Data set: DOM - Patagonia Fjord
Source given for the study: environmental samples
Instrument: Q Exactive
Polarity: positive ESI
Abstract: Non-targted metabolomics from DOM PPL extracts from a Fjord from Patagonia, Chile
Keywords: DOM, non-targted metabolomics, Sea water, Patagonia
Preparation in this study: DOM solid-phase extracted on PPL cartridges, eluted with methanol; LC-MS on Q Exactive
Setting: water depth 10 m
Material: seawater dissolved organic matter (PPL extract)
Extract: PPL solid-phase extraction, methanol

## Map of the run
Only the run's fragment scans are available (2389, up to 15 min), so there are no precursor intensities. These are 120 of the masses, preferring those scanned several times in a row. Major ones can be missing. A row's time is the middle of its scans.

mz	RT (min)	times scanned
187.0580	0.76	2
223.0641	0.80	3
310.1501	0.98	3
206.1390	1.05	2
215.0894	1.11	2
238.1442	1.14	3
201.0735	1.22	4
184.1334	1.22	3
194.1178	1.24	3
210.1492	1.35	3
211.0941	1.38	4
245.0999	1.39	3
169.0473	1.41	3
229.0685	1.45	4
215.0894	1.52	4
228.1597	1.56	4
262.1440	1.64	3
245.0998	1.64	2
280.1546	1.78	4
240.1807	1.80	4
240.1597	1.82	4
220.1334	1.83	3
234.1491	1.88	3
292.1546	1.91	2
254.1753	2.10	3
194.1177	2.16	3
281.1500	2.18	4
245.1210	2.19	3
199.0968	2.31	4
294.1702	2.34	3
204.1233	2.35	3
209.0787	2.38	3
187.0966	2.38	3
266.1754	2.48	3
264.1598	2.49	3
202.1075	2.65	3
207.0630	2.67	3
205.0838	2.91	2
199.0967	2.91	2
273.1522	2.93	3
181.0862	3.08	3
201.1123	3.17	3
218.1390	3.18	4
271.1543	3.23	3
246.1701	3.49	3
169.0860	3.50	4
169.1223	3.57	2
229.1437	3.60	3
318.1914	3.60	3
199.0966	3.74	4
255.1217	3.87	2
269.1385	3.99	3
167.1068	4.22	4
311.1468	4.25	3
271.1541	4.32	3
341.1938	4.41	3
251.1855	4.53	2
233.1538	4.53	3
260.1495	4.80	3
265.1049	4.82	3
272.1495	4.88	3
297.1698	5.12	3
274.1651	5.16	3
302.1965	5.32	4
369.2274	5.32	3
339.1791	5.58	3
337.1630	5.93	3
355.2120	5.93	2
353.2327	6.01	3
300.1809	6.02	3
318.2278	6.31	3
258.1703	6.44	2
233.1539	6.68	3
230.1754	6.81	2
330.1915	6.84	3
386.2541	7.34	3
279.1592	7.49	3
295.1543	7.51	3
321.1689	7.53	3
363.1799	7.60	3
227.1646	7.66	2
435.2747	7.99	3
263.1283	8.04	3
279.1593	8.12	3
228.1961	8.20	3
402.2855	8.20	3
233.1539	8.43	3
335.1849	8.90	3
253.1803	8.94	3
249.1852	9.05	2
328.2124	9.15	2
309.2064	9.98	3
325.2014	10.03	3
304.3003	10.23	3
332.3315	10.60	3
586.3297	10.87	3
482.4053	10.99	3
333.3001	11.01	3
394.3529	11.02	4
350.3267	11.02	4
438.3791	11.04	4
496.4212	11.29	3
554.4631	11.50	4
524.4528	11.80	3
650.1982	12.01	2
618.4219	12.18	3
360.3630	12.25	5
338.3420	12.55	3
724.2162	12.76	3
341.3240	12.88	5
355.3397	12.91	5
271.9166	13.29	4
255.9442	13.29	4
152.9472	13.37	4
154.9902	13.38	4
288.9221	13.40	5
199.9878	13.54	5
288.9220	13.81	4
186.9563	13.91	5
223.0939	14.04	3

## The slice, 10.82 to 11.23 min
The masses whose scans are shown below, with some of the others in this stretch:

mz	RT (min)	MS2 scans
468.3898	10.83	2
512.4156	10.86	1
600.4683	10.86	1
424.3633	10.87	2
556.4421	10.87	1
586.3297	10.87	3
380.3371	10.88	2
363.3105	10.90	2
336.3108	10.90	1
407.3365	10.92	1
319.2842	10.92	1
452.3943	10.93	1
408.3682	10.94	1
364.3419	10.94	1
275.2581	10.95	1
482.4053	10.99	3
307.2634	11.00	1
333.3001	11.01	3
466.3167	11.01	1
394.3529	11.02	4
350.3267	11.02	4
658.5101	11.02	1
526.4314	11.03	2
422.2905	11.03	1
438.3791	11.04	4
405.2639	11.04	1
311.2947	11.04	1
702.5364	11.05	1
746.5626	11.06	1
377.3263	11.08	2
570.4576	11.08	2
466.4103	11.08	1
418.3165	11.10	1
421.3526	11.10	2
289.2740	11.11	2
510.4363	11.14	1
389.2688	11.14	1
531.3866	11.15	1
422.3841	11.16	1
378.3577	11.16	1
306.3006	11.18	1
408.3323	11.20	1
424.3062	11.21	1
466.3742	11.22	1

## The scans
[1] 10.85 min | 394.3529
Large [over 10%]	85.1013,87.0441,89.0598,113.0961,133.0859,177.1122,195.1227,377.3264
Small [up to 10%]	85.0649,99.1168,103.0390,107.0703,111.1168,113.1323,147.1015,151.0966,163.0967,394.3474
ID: Likely formula C21H44O5 ([M+NH4]+, ion C21H48NO5+). Confidence 0.99. Likely class: Organooxygen compounds.
Peak assignments: 85.0649 C5H9O+; 85.1013 C6H13+; 87.0441 C4H7O2+; 99.1168 C7H15+; 103.0390 C4H7O3+; 107.0703 C4H11O3+; 113.0961 C7H13O+; 113.1323 C8H17+; 151.0966 C6H15O4+; 163.0967 C7H15O4+; 195.1227 C8H19O5+; 377.3264 C21H45O5+ loss of NH3
Chance of each structure for C21H44O5 [M+NH4]+: 2-[2-[2-(2-tridecoxyethoxy)ethoxy]ethoxy]ethanol, CCCCCCCCCCCCCOCCOCCOCCOCCO: 0.39; 2-[2-[2-[2-(11-methyldodecoxy)ethoxy]ethoxy]ethoxy]ethanol, CC(C)CCCCCCCCCCOCCOCCOCCOCCO: 0.11; CCCCCCCCCC(C)CCOCCOCCOCCOCCO (in silico): 0.03; none of these: 0.47

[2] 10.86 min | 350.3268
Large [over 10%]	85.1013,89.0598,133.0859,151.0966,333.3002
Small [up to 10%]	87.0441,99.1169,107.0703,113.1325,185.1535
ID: [M+NH4]+ of C19H40O4; a weak lead is 2-[2-(2-tridecoxyethoxy)ethoxy]ethanol, CCCCCCCCCCCCCOCCOCCOCCO or something close to it. Confidence 0.57. Likely class: Organooxygen compounds.
Peak assignments: 85.1013 C6H13+; 99.1169 C7H15+; 107.0703 C4H11O3+; 113.1325 C8H17+; 151.0966 C6H15O4+; 185.1535 C11H21O2+; 333.3002 C19H41O4+ loss of NH3

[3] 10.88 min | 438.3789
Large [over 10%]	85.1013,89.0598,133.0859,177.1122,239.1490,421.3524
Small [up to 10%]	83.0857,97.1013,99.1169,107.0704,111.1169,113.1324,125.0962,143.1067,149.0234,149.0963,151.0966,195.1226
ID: Likely formula C23H48O6 ([M+NH4]+, ion C23H52NO6+). Confidence 0.98. Likely class: Organooxygen compounds.
Peak assignments: 85.1013 C6H13+; 99.1169 C7H15+; 143.1067 C8H15O2+; 151.0966 C6H15O4+; 195.1226 C8H19O5+; 239.1490 C10H23O6+; 421.3524 C23H49O6+ loss of NH3

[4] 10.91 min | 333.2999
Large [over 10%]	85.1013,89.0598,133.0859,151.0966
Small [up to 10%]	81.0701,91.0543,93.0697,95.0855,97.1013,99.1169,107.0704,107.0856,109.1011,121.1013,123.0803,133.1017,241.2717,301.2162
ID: Elutes with scan 2, and together they fit one molecule, C19H40O4, as [M+NH4]+ there and [M+H]+ here. That would make the ion C19H41O4+.
Peak assignments: 85.1013 C6H13+; 91.0543 C7H7+; 95.0855 C7H11+; 99.1169 C7H15+; 107.0704 C4H11O3+; 109.1011 C8H13+; 151.0966 C6H15O4+

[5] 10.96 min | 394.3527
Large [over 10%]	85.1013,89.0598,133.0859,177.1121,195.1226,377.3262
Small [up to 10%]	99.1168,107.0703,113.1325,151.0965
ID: Likely formula C21H44O5 ([M+NH4]+, ion C21H48NO5+). Confidence 0.96. Likely class: Organooxygen compounds.
Peak assignments: 85.1013 C6H13+; 107.0703 C4H11O3+; 151.0965 C6H15O4+; 195.1226 C8H19O5+; 377.3262 C21H45O5+ loss of NH3
Chance of each structure for C21H44O5 [M+NH4]+: 2-[2-[2-(2-tridecoxyethoxy)ethoxy]ethoxy]ethanol, CCCCCCCCCCCCCOCCOCCOCCOCCO: 0.13; 2-[2-[2-(2-tridecan-7-yloxyethoxy)ethoxy]ethoxy]ethanol, CCCCCCC(CCCCCC)OCCOCCOCCOCCO: 0.06; CCCCCCCCCCCC(C)OCCOCCOCCOCCO (in silico): 0.04; none of these: 0.77

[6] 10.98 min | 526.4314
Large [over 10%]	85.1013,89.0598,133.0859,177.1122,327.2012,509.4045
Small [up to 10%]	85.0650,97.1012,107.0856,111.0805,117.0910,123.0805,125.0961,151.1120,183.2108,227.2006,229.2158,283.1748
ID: Likely formula C27H56O8 ([M+NH4]+, ion C27H60NO8+). Confidence 0.94. Likely class: Organooxygen compounds.
Peak assignments: 85.1013 C6H13+; 117.0910 C6H13O2+; 151.1120 C10H15O+; 227.2006 C14H27O2+; 229.2158 C14H29O2+; 327.2012 C14H31O8+; 509.4045 C27H57O8+ loss of NH3
Chance of each structure for C27H56O8 [M+NH4]+: CCCCCCCCCCCCCOCCOCCOCCOCCOCCOCCOCCO: 0.19; CCCCCCCCCCCC(C)OCCOCCOCCOCCOCCOCCOCCO (in silico): 0.10; none of these: 0.71

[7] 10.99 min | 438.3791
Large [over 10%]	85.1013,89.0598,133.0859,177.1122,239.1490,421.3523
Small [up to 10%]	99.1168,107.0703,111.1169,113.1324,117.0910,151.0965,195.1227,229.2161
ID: Likely formula C23H48O6 ([M+NH4]+, ion C23H52NO6+). Confidence 0.99. Likely class: Organooxygen compounds.
Peak assignments: 85.1013 C6H13+; 117.0910 C6H13O2+; 151.0965 C6H15O4+; 195.1227 C8H19O5+; 239.1490 C10H23O6+; 421.3523 C23H49O6+ loss of NH3

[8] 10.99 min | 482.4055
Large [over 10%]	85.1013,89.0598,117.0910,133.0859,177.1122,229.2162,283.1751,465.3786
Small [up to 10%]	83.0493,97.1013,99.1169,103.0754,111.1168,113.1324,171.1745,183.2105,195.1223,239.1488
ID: Likely formula C25H52O7 ([M+NH4]+, ion C25H56NO7+). Confidence 0.97. Likely class: Organooxygen compounds.
Peak assignments: 83.0493 C5H7O+; 85.1013 C6H13+; 113.1324 C8H17+; 117.0910 C6H13O2+; 171.1745 C11H23O+; 195.1223 C8H19O5+; 229.2162 C14H29O2+; 239.1488 C10H23O6+; 283.1751 C12H27O7+; 465.3786 C25H53O7+ loss of NH3

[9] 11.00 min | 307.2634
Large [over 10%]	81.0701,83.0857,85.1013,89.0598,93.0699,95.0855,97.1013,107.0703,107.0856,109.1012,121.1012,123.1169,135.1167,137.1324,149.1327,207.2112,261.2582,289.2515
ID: Likely formula C20H34O2 ([M+H]+, ion C20H35O2+). Confidence 0.77.
Peak assignments: 81.0701 C6H9+; 83.0857 C6H11+; 85.1013 C6H13+; 93.0699 C7H9+; 95.0855 C7H11+; 97.1013 C7H13+; 107.0856 C8H11+; 109.1012 C8H13+; 123.1169 C9H15+; 135.1167 C10H15+; 137.1324 C10H17+; 149.1327 C11H17+; 207.2112 C15H27+; 261.2582 C19H33+ loss of CH2O2

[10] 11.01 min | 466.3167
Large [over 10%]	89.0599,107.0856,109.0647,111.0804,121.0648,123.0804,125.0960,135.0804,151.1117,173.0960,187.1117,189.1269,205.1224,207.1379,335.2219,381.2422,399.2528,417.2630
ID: Likely formula C26H40O6 ([M+NH4]+, ion C26H44NO6+). Confidence 0.91.
Peak assignments: 107.0856 C8H11+; 109.0647 C7H9O+; 111.0804 C7H11O+; 121.0648 C8H9O+; 151.1117 C10H15O+; 173.0960 C12H13O+; 187.1117 C13H15O+; 189.1269 C13H17O+; 205.1224 C13H17O2+; 207.1379 C13H19O2+; 335.2219 C20H31O4+; 381.2422 C25H33O3+; 399.2528 C25H35O4+; 417.2630 C25H37O5+

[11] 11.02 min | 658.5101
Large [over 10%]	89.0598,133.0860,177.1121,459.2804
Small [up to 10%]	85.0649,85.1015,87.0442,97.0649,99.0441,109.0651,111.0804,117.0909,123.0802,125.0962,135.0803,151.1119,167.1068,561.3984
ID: Likely formula C33H68O11 ([M+NH4]+, ion C33H72NO11+). Confidence 0.75. Likely class: Organooxygen compounds.
Peak assignments: 85.1015 C6H13+; 87.0442 C4H7O2+; 89.0598 C4H9O2+; 109.0651 C7H9O+; 111.0804 C7H11O+; 151.1119 C10H15O+; 177.1121 C8H17O4+; 459.2804 C20H43O11+
Chance of each structure for C33H68O11 [M+NH4]+: C13-Alcohol-10-ethoxylate, CCCCCCCCCCCCCOCCOCCOCCOCCOCCOCCOCCOCCOCCOCCO: 0.22; CCCCCCCCCCCC(C)OCCOCCOCCOCCOCCOCCOCCOCCOCCOCCO: 0.20; CC(C)CCCCCCCCCCOCCOCCOCCOCCOCCOCCOCCOCCOCCOCCO: 0.05; none of these: 0.53

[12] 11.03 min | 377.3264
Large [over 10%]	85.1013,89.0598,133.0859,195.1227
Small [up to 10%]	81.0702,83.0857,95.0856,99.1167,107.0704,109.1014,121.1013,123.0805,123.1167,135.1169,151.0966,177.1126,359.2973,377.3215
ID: Comes out with scan 1, and the two masses fit one molecule, C21H44O5, as [M+NH4]+ there and [M+H]+ here. [M+H]+ of C21H44O5; a weak lead is 2-[2-[2-(2-tridecoxyethoxy)ethoxy]ethoxy]ethanol, CCCCCCCCCCCCCOCCOCCOCCOCCO or something close to it. Confidence 0.62. Likely class: Organooxygen compounds.
Peak assignments: 83.0857 C6H11+; 85.1013 C6H13+; 95.0856 C7H11+; 107.0704 C4H11O3+; 109.1014 C8H13+; 151.0966 C6H15O4+; 195.1227 C8H19O5+

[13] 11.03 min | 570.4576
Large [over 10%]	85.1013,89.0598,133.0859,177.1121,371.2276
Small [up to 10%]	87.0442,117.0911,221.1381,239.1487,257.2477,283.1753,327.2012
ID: Likely formula C29H60O9 ([M+NH4]+, ion C29H64NO9+). Confidence 0.95. Likely class: Organooxygen compounds.
Peak assignments: 85.1013 C6H13+; 87.0442 C4H7O2+; 89.0598 C4H9O2+; 177.1121 C8H17O4+; 371.2276 C16H35O9+
Chance of each structure for C29H60O9 [M+NH4]+: CCCCCCCCCCCC(C)OCCOCCOCCOCCOCCOCCOCCOCCO: 0.26; CCCCCCCCCCCCCOCCOCCOCCOCCOCCOCCOCCOCCO: 0.14; CCCCCCCCCCC(CC)OCCOCCOCCOCCOCCOCCOCCOCCO (in silico): 0.04; CCCCCCC(CCCCCC)OCCOCCOCCOCCOCCOCCOCCOCCO (in silico): 0.03; none of these: 0.53

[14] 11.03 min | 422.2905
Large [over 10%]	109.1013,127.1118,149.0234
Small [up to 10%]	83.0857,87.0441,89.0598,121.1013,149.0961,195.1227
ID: Tentative composition C24H40NO5+. Confidence 0.86.
Peak assignments: 83.0857 C6H11+; 109.1013 C8H13+; 127.1118 C8H15O+; 149.0234 C8H5O3+

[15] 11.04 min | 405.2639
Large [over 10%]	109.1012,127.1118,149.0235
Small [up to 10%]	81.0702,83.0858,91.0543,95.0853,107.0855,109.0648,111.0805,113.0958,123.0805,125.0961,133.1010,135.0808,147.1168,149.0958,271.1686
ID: Likely formula C24H36O5 ([M+H]+, ion C24H37O5+). Confidence 0.96. Likely class: Benzene and substituted derivatives.
Peak assignments: 83.0858 C6H11+; 95.0853 C7H11+; 109.1012 C8H13+; 111.0805 C7H11O+; 127.1118 C8H15O+; 149.0235 C8H5O3+

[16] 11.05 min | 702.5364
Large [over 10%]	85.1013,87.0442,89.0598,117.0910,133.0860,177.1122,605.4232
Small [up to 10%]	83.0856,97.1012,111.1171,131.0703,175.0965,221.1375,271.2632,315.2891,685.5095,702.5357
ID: Likely formula C35H72O12 ([M+NH4]+, ion C35H76NO12+). Confidence 0.79.
Peak assignments: 85.1013 C6H13+; 87.0442 C4H7O2+; 89.0598 C4H9O2+; 97.1012 C7H13+; 117.0910 C6H13O2+; 177.1122 C8H17O4+; 271.2632 C17H35O2+; 315.2891 C19H39O3+; 702.5357 precursor
Chance of each structure for C35H72O12 [M+NH4]+: CCCCCCCCCCCCCOCCOCCOCCOCCOCCOCCOCCOCCOCCOCCOCCO: 0.47; CC(C)CCCCCCCCCCOCCOCCOCCOCCOCCOCCOCCOCCOCCOCCOCCO: 0.04; none of these: 0.49

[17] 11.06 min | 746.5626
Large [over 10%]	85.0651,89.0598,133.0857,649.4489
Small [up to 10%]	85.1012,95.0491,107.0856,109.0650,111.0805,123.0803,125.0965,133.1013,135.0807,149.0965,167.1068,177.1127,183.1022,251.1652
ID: Tentative composition C37H80NO13+. Some main peaks are unassigned, so the spectrum may be mixed.

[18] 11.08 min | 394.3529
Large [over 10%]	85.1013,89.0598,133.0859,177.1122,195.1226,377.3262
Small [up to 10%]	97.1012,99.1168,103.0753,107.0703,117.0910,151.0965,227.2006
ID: Elutes with scan 12, and the two masses fit one molecule, C21H44O5, as [M+H]+ there and [M+NH4]+ here. That would make the ion C21H48NO5+.
Peak assignments: 85.1013 C6H13+; 103.0753 C5H11O2+; 107.0703 C4H11O3+; 151.0965 C6H15O4+; 195.1226 C8H19O5+; 377.3262 C21H45O5+ loss of NH3
Chance of each structure for C21H44O5 [M+NH4]+: 2-[2-[2-(2-tridecoxyethoxy)ethoxy]ethoxy]ethanol, CCCCCCCCCCCCCOCCOCCOCCOCCO: 0.13; 2-[2-[2-(2-tridecan-7-yloxyethoxy)ethoxy]ethoxy]ethanol, CCCCCCC(CCCCCC)OCCOCCOCCOCCO: 0.06; CCCCCCCCCCCC(C)OCCOCCOCCOCCO (in silico): 0.04; none of these: 0.77

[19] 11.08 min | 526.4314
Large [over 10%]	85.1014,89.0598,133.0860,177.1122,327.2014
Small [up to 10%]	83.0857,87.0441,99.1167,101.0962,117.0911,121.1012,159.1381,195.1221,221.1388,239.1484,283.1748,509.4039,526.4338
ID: Likely formula C27H56O8 ([M+NH4]+, ion C27H60NO8+). Confidence 0.96. Likely class: Organooxygen compounds.
Peak assignments: 85.1014 C6H13+; 101.0962 C6H13O+; 117.0911 C6H13O2+; 327.2014 C14H31O8+; 509.4039 C27H57O8+ loss of NH3; 526.4338 precursor
Chance of each structure for C27H56O8 [M+NH4]+: CCCCCCCCCCCCCOCCOCCOCCOCCOCCOCCOCCO: 0.19; CCCCCCCCCCCC(C)OCCOCCOCCOCCOCCOCCOCCO (in silico): 0.10; none of these: 0.71

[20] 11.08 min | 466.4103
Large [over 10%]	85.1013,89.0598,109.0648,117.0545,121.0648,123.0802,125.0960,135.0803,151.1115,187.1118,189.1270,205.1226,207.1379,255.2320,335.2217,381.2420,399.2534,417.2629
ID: [M+NH4]+ of C25H52O6; a weak lead is CCCCCCCCCCCCCCCOCCOCCOCCOCCOCCO or something close to it. Confidence 0.51. Likely class: Organooxygen compounds. A better scan would help confirm this.
Peak assignments: 85.1013 C6H13+; 109.0648 C7H9O+; 117.0545 C5H9O3+; 121.0648 C8H9O+; 151.1115 C10H15O+; 189.1270 C13H17O+; 207.1379 C13H19O2+; 255.2320 C16H31O2+
Chance of each structure for C25H52O6 [M+NH4]+: CCCCCCCCCCCCCCCOCCOCCOCCOCCOCCO: 0.20; none of these: 0.80

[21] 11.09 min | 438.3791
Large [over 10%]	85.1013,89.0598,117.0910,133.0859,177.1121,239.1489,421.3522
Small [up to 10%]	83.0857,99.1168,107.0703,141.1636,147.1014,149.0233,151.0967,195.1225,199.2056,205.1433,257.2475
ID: Likely formula C23H48O6 ([M+NH4]+, ion C23H52NO6+). Confidence 0.97. Likely class: Organooxygen compounds.
Peak assignments: 85.1013 C6H13+; 99.1168 C7H15+; 107.0703 C4H11O3+; 117.0910 C6H13O2+; 147.1014 C7H15O3+; 151.0967 C6H15O4+; 199.2056 C13H27O+; 239.1489 C10H23O6+; 421.3522 C23H49O6+ loss of NH3

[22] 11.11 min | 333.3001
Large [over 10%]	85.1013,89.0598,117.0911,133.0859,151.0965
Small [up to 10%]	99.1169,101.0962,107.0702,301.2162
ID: This mass peaks at the same time as that of scan 2, and together they fit one molecule, C19H40O4, as [M+NH4]+ there and [M+H]+ here. That would make the ion C19H41O4+.
Peak assignments: 85.1013 C6H13+; 107.0702 C4H11O3+; 117.0911 C6H13O2+; 151.0965 C6H15O4+

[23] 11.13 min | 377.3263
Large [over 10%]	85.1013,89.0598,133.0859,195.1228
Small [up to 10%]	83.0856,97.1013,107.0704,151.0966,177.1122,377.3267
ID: This mass peaks at the same time as that of scan 1, and together they fit one molecule, C21H44O5, as [M+NH4]+ there and [M+H]+ here. That would make the ion C21H45O5+.
Peak assignments: 85.1013 C6H13+; 107.0704 C4H11O3+; 151.0966 C6H15O4+; 195.1228 C8H19O5+; 377.3267 precursor

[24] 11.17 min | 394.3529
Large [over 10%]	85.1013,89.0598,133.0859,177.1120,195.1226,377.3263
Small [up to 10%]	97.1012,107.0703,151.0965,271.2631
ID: Elutes with scan 12, and the two masses fit one molecule, C21H44O5, as [M+H]+ there and [M+NH4]+ here. The ion is then C21H48NO5+.
Peak assignments: 85.1013 C6H13+; 107.0703 C4H11O3+; 151.0965 C6H15O4+; 195.1226 C8H19O5+; 377.3263 C21H45O5+ loss of NH3
Chance of each structure for C21H44O5 [M+NH4]+: 2-[2-[2-(2-tridecoxyethoxy)ethoxy]ethoxy]ethanol, CCCCCCCCCCCCCOCCOCCOCCOCCO: 0.13; 2-[2-[2-(2-tridecan-7-yloxyethoxy)ethoxy]ethoxy]ethanol, CCCCCCC(CCCCCC)OCCOCCOCCOCCO: 0.06; CCCCCCCCCCCC(C)OCCOCCOCCOCCO (in silico): 0.04; none of these: 0.77

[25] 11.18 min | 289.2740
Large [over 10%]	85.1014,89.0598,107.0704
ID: The ion is C17H37O3+. Confidence 1.00.
Peak assignments: 85.1014 C6H13+; 107.0704 C4H11O3+

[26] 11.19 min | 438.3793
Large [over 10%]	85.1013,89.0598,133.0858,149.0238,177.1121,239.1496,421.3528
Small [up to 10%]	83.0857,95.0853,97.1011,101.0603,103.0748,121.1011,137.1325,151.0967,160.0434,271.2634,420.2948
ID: Likely formula C23H48O6 ([M+NH4]+, ion C23H52NO6+). Confidence 0.96. Likely class: Organooxygen compounds.
Peak assignments: 83.0857 C6H11+; 85.1013 C6H13+; 95.0853 C7H11+; 97.1011 C7H13+; 101.0603 C5H9O2+; 137.1325 C10H17+; 239.1496 C10H23O6+; 421.3528 C23H49O6+ loss of NH3

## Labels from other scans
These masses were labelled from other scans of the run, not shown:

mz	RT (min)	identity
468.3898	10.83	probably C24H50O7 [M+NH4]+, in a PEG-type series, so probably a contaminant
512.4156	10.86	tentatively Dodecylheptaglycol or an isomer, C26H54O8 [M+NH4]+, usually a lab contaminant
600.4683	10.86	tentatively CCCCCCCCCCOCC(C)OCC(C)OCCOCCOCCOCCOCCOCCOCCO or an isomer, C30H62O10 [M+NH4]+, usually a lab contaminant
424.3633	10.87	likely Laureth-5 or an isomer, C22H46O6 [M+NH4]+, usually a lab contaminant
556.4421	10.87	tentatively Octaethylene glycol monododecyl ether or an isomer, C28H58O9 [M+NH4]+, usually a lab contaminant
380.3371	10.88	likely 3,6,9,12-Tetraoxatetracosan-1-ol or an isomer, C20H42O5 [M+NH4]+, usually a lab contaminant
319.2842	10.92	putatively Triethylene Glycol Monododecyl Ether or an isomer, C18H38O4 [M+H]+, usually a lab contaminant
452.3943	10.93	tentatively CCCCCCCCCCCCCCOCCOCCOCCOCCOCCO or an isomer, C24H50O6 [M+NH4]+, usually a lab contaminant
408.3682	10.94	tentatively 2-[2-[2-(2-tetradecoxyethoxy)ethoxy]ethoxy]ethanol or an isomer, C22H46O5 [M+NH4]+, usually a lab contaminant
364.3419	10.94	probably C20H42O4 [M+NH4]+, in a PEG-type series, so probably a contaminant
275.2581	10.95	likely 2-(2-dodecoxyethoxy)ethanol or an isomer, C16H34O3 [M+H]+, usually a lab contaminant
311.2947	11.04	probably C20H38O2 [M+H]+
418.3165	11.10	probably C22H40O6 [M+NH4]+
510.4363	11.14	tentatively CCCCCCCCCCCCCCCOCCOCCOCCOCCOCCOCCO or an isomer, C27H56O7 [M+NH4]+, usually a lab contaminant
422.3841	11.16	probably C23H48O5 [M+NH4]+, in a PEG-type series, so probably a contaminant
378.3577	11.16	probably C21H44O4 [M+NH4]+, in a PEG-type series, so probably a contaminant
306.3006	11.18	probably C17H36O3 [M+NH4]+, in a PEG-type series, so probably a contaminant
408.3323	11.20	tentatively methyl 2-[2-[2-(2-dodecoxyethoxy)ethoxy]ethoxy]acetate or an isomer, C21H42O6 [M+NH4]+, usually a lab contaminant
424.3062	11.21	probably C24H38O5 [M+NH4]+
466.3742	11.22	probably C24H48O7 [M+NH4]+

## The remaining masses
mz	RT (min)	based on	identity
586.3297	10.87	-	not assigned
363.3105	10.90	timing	probably [M+H]+ of the molecule that gives 380.3371 (likely 3,6,9,12-Tetraoxatetracosan-1-ol or an isomer), usually a lab contaminant
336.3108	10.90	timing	probably [M+NH4]+ of the molecule that gives 319.2842 (putatively Triethylene Glycol Monododecyl Ether or an isomer), usually a lab contaminant
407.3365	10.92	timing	probably [M+H]+ of the molecule that gives 424.3633 (likely Laureth-5 or an isomer), usually a lab contaminant
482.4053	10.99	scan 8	probably C25H52O7 [M+NH4]+, in a PEG-type series, so probably a contaminant
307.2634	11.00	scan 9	probably C20H34O2 [M+H]+
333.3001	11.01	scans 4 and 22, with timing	probably [M+H]+ of the molecule that gives 350.3267 (tentatively 2-[2-(2-tridecoxyethoxy)ethoxy]ethanol or an isomer), usually a lab contaminant
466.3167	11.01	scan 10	probably C26H40O6 [M+NH4]+
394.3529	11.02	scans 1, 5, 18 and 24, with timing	probably [M+NH4]+ of the molecule that gives 377.3263 (C21H44O5), usually a lab contaminant
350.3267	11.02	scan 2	tentatively 2-[2-(2-tridecoxyethoxy)ethoxy]ethanol or an isomer, C19H40O4 [M+NH4]+, usually a lab contaminant
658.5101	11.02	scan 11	probably C33H68O11 [M+NH4]+
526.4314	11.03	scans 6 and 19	probably C27H56O8 [M+NH4]+, in a PEG-type series, so probably a contaminant
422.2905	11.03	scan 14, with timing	probably [M+NH4]+ of the molecule that gives 405.2639 (C24H36O5)
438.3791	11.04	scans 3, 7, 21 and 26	probably C23H48O6 [M+NH4]+, in a PEG-type series, so probably a contaminant
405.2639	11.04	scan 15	probably C24H36O5 [M+H]+
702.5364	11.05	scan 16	probably C35H72O12 [M+NH4]+
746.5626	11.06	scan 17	tentatively C37H80NO13+ (the spectrum may be mixed)
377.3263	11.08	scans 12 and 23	tentatively 2-[2-[2-(2-tridecoxyethoxy)ethoxy]ethoxy]ethanol or an isomer, C21H44O5 [M+H]+, usually a lab contaminant
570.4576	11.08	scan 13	probably C29H60O9 [M+NH4]+, in a PEG-type series, so probably a contaminant
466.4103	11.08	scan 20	tentatively CCCCCCCCCCCCCCCOCCOCCOCCOCCOCCO or an isomer, C25H52O6 [M+NH4]+, usually a lab contaminant
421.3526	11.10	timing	probably [M+H]+ of the molecule that gives 438.3791 (C23H48O6), in a PEG-type series, so probably a contaminant
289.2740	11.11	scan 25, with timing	probably [M+H]+ of the molecule that gives 306.3006 (C17H36O3), in a PEG-type series, so probably a contaminant
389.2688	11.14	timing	probably [M+H-H2O]+ of the molecule that gives 424.3062 (C24H38O5)
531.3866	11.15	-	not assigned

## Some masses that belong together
- At 10.87 min, 2 masses probably come from one molecule, likely Laureth-5 or an isomer (C22H46O6), usually a lab contaminant: 424.3633 [M+NH4]+ and 407.3365 [M+H]+.
- At 10.88 min, 2 masses probably come from one molecule, likely 3,6,9,12-Tetraoxatetracosan-1-ol or an isomer (C20H42O5), usually a lab contaminant: 380.3371 [M+NH4]+ and 363.3105 [M+H]+.
- At 10.92 min, 2 masses probably come from one molecule, putatively Triethylene Glycol Monododecyl Ether or an isomer (C18H38O4), usually a lab contaminant: 319.2842 [M+H]+ and 336.3108 [M+NH4]+.
- At 11.02 min, 2 masses probably come from one molecule, tentatively 2-[2-(2-tridecoxyethoxy)ethoxy]ethanol or an isomer (C19H40O4), usually a lab contaminant: 350.3267 [M+NH4]+ and 333.3001 [M+H]+.
- At 11.04 min, 2 masses probably come from one molecule, C23H48O6, in a PEG-type series, so probably a contaminant: 438.3791 [M+NH4]+ and 421.3526 [M+H]+.
- At 11.04 min, 2 masses probably come from one molecule, C24H36O5: 405.2639 [M+H]+ and 422.2905 [M+NH4]+.
- At 11.08 min, 2 masses probably come from one molecule, tentatively 2-[2-[2-(2-tridecoxyethoxy)ethoxy]ethoxy]ethanol or an isomer (C21H44O5), usually a lab contaminant: 377.3263 [M+H]+ and 394.3529 [M+NH4]+.
- At 11.18 min, 2 masses probably come from one molecule, C17H36O3, in a PEG-type series, so probably a contaminant: 306.3006 [M+NH4]+ and 289.2740 [M+H]+.
- At 11.21 min, 2 masses probably come from one molecule, C24H38O5: 424.3062 [M+NH4]+ and 389.2688 [M+H-H2O]+.